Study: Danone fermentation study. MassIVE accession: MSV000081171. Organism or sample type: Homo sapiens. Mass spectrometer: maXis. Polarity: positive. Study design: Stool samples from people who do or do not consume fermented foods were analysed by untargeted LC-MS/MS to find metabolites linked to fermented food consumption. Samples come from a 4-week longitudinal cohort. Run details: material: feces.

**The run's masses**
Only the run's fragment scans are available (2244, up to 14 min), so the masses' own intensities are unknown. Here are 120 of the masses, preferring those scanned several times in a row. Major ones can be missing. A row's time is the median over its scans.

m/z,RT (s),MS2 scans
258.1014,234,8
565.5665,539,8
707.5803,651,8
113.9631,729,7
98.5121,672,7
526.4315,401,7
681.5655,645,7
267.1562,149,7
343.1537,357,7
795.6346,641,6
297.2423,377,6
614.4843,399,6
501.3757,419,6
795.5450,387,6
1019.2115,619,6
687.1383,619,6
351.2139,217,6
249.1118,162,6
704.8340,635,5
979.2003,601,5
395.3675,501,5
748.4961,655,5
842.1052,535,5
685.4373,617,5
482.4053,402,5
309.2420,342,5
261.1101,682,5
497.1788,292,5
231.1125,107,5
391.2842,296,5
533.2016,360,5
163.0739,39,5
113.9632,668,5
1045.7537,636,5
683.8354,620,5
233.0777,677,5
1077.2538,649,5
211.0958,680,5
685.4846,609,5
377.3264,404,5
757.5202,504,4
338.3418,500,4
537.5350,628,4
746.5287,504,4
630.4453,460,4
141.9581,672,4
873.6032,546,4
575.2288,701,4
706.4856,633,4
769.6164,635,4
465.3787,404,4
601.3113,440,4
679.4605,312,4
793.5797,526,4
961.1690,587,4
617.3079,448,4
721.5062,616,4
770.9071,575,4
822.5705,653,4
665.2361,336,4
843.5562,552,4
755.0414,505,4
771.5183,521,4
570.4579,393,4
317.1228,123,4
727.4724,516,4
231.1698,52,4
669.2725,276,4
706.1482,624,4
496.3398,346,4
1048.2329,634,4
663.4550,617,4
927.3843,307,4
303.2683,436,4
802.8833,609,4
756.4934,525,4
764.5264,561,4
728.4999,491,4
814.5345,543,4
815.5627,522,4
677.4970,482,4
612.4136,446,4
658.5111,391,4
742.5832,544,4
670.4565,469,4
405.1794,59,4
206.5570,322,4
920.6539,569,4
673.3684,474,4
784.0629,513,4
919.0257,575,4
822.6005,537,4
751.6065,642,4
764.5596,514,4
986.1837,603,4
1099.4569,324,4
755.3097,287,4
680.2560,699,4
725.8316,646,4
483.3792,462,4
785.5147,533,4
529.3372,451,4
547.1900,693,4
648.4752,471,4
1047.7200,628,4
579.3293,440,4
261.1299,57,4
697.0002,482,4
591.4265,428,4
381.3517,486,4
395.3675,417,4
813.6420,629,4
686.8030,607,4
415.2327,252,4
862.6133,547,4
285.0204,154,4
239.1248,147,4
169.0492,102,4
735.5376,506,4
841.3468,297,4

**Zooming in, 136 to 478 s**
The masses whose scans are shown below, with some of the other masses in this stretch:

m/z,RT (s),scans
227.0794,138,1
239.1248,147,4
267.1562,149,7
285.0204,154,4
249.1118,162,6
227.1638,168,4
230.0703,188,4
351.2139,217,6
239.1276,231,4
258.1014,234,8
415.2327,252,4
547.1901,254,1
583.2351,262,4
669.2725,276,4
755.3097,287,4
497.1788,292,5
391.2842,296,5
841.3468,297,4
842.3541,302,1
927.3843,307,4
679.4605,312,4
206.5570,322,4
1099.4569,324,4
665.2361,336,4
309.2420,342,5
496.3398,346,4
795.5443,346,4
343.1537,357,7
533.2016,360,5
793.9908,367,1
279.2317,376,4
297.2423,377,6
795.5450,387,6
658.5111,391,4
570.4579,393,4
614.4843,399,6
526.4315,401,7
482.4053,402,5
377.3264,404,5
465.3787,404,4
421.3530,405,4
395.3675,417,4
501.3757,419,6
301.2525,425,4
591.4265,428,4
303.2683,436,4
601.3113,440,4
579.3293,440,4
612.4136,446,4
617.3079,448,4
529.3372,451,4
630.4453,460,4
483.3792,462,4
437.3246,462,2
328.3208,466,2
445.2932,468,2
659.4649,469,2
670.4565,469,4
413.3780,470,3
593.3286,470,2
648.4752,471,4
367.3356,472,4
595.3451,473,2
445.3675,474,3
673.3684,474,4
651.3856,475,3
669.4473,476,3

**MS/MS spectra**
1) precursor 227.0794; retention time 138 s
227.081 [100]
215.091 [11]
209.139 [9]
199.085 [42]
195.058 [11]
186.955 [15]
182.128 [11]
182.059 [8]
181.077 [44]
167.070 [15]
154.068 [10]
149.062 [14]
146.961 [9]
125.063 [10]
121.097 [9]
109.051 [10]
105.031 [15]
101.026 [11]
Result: Precursor loses CO to 199.085. By mass alone: 121.097 C4H13N2O2+.

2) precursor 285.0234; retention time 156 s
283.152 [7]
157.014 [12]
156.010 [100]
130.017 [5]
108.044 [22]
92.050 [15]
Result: Ranked ion formulas (unconfirmed): C12H8ClF2N2O2+ 0.53. The first would be C12H7ClF2N2O2 as [M+H]+.

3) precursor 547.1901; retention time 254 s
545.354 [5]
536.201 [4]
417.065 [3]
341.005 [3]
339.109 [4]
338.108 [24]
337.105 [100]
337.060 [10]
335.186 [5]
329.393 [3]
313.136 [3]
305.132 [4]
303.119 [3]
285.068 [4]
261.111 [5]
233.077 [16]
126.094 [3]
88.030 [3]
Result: Best ion formula, uncertain: C30H31N2O6S+.
Peak assignments: 261.111 = C15H17O4+ | 233.077 = C8H13N2O6+
Ranked candidates for C30H30N2O6S [M+H]+: CCOC(Cc1ccc(OCc2ccc(Sc3ccc(-c4cc(C(=O)NC)no4)cc3)cc2C)cc1)C(=O)O (0.15) | none of these (0.85)

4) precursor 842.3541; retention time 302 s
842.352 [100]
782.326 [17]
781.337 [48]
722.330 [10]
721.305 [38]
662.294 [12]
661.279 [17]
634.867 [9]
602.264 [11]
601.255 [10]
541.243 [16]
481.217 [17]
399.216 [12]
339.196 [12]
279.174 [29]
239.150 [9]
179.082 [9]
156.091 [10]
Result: Best ion formula, uncertain: C38H58NaO19+. What was isolated is the M+1 isotope of that ion.

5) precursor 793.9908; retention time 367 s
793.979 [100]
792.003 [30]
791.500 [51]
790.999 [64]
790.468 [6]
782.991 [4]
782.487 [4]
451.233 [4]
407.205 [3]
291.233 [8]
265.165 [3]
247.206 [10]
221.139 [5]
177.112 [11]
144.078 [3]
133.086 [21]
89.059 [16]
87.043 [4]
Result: By mass alone: 133.086 C6H13O3+, 89.059 C4H9O2+, 87.043 C4H7O2+.

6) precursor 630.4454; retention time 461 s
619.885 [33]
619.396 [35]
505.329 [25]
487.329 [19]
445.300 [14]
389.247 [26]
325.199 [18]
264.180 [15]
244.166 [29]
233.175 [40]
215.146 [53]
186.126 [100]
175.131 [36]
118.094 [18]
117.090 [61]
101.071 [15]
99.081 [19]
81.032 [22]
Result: By mass alone: 101.071 C4H9N2O+.

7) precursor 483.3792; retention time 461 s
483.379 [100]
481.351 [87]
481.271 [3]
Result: Best ion formula, uncertain: C30H52NaO3+. A better scan would help confirm this.

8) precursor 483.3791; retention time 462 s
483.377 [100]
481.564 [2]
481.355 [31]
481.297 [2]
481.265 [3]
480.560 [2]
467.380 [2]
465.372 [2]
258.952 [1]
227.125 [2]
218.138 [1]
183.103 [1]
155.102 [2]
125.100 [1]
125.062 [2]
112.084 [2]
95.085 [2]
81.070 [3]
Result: By mass alone: 95.085 C7H11+, 81.070 C6H9+.

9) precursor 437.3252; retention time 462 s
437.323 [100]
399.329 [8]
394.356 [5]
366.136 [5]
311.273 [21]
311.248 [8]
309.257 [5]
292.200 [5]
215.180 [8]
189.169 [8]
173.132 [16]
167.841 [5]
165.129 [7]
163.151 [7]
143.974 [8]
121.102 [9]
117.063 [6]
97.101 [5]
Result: Best ion formula, uncertain: C26H45O5+. A better scan would help confirm this.

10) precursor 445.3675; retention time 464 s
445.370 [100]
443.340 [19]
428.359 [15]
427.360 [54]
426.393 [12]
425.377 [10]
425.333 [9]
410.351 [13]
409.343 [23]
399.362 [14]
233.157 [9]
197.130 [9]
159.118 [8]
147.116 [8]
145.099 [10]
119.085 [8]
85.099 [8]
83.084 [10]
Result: Precursor loses CH2O2 to 399.362. By mass alone: 147.116 C11H15+, 119.085 C9H11+.

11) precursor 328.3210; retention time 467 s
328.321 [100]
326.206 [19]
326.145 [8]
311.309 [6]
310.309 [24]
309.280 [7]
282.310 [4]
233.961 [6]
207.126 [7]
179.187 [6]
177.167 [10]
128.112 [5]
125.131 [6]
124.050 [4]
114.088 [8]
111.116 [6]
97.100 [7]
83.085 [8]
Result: Composition C20H42NO2+; not identified further.

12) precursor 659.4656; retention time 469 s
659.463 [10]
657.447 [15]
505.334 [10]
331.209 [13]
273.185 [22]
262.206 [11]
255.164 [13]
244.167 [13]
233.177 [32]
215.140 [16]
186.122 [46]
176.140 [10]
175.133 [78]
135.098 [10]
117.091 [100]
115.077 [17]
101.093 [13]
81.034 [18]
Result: By mass alone: 117.091 C6H13O2+, 81.034 C5H5O+.

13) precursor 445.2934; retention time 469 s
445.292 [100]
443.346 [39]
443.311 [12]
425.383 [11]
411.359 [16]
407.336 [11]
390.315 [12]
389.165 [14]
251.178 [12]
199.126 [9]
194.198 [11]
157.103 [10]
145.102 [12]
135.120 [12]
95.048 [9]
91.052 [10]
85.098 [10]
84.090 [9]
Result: Best ion formula, uncertain: C25H42NaO5+. This ion alone may not settle the call.

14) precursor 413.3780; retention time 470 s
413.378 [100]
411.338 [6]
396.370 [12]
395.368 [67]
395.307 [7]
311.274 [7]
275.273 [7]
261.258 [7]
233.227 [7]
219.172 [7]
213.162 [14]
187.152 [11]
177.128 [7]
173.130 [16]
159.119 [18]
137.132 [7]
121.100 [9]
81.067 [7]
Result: Composition C29H49O+; not identified further.

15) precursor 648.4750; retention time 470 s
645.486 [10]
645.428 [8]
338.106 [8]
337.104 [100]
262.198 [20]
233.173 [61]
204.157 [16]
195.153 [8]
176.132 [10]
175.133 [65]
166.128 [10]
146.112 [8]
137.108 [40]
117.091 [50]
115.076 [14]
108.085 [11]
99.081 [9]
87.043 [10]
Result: By mass alone: 117.091 C6H13O2+, 87.043 C4H7O2+.

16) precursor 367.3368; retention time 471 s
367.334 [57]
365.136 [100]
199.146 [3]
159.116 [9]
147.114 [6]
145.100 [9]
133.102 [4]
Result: Composition C27H43+; not identified further. A better scan would help confirm this. Much of the strong signal is not assigned to this ion.

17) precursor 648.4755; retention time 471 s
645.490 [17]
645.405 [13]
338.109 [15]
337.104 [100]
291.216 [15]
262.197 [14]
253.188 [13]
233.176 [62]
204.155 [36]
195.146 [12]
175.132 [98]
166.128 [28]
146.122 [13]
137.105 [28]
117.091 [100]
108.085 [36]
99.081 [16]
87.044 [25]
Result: By mass alone: 117.091 C6H13O2+, 99.081 C6H11O+, 87.044 C4H7O2+.

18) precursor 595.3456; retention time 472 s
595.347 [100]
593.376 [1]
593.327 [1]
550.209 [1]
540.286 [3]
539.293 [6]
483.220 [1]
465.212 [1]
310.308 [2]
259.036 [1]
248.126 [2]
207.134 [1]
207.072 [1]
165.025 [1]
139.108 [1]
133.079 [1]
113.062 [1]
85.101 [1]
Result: Best ion formula, uncertain: C30H52NaO10+. This ion alone may not settle the call.

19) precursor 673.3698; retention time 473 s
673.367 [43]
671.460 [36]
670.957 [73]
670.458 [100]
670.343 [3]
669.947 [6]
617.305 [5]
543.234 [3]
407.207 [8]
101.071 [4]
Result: Best ion formula, uncertain: C39H54NaO8+. This ion alone may not settle the call. Much of the strong signal is not assigned to this ion.

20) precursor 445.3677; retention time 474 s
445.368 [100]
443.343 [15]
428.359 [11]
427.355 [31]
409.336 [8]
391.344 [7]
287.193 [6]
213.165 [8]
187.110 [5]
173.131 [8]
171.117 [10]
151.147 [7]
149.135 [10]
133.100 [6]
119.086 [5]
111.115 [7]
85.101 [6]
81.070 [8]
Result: Composition C29H49O3+; not identified further.

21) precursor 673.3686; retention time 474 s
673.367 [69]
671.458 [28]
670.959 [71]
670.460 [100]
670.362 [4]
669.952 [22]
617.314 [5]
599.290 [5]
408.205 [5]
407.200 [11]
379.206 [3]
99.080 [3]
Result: Best ion formula, uncertain: C39H54NaO8+. This ion alone may not settle the call. Much of the strong signal is not assigned to this ion.

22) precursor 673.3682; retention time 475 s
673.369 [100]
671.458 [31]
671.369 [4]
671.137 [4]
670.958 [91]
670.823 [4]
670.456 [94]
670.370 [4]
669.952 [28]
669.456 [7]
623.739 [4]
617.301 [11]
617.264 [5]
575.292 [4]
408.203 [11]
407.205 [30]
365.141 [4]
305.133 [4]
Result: Best ion formula, uncertain: C39H54NaO8+. This ion alone may not settle the call. Much of the strong signal is not assigned to this ion.

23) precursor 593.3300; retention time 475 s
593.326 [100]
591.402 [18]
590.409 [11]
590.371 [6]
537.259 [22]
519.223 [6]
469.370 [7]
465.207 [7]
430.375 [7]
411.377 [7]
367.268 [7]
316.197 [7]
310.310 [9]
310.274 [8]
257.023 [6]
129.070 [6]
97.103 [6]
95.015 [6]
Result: By mass alone: 129.070 C10H9+.

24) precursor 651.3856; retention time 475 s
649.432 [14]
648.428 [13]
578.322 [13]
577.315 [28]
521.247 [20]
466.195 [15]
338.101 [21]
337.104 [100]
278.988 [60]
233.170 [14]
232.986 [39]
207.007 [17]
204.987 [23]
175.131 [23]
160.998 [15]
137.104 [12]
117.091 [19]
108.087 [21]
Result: Best ion formula, uncertain: C39H55O8+. A better scan would help confirm this. Much of the strong signal is not assigned to this ion.

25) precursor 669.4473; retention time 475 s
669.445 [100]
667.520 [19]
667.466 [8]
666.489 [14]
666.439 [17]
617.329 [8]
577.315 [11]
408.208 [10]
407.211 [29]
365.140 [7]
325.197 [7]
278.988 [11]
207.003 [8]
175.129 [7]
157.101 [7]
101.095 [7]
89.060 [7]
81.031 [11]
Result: By mass alone: 157.101 C12H13+, 89.060 C4H9O2+.

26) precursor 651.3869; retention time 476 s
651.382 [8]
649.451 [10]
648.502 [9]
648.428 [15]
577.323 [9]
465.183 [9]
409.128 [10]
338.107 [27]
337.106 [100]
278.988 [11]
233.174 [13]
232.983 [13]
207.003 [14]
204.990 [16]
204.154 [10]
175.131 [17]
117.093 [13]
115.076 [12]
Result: Best ion formula, uncertain: C39H55O8+. A better scan would help confirm this.
Peak assignments: 651.382 = precursor | 409.128 = C23H21O7+ | 337.106 = C20H17O5+ | 233.174 = C12H25O4+ | 115.076 = C6H11O2+

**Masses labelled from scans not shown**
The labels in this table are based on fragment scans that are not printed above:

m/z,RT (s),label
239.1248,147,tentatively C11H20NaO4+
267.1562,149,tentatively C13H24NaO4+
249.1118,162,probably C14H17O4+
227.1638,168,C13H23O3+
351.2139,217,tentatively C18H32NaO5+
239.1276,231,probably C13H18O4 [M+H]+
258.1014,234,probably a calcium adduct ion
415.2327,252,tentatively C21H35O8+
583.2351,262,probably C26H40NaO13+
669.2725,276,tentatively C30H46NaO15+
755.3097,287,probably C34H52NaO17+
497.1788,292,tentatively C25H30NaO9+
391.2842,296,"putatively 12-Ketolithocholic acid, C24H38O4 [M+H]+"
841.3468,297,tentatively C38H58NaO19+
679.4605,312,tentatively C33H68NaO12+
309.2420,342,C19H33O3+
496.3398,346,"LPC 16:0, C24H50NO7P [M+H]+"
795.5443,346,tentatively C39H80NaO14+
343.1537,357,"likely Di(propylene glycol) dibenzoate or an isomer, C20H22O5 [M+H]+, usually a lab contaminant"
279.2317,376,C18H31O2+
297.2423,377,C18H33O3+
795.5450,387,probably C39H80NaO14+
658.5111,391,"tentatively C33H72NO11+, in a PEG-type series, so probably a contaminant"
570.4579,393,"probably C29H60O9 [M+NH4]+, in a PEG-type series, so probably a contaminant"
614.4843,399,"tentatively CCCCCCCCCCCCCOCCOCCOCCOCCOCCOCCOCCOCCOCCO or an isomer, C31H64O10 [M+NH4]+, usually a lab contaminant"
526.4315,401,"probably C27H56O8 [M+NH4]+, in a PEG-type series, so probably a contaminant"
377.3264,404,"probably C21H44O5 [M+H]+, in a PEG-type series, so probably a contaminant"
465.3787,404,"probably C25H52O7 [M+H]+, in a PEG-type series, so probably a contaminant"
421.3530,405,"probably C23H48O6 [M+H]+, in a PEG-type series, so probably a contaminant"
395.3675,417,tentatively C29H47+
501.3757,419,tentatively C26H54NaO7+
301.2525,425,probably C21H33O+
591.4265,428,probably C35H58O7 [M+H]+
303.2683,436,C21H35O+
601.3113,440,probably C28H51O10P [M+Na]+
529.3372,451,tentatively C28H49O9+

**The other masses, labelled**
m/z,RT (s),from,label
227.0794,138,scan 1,unlabelled
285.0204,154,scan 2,unlabelled
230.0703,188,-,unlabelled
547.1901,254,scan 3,tentatively C30H31N2O6S+
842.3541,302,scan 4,perhaps an isotope peak of C38H58NaO19+
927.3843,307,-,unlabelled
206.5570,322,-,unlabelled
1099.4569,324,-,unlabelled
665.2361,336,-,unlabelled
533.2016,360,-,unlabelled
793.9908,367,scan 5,unlabelled
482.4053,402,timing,"probably [M+NH4]+ of the molecule that gives 465.3787 (C25H52O7), in a PEG-type series, so probably a contaminant"
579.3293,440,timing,probably [M+H]+ of the molecule that gives 601.3113 (C28H51O10P)
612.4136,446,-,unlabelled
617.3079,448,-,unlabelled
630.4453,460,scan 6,unlabelled
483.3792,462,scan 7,tentatively C30H52NaO3+
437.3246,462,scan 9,tentatively C26H45O5+
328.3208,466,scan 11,probably C20H42NO2+
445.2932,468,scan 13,tentatively C25H42NaO5+
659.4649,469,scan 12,unlabelled
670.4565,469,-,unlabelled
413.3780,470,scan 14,probably C29H49O+
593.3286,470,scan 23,unlabelled
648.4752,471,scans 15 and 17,unlabelled
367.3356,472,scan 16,probably C27H43+ (the spectrum may be mixed)
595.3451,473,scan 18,tentatively C30H52NaO10+
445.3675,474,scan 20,probably C29H49O3+
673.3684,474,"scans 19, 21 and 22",tentatively C39H54NaO8+ (the spectrum may be mixed)
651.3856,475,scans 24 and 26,tentatively C39H55O8+ (the spectrum may be mixed)
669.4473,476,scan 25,unlabelled

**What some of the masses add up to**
- At 404 s, 2 masses probably come from one molecule, C25H52O7, in a PEG-type series, so probably a contaminant: 465.3787 [M+H]+ and 482.4053 [M+NH4]+.
- At 440 s, 2 masses probably come from one molecule, C28H51O10P: 601.3113 [M+Na]+ and 579.3293 [M+H]+.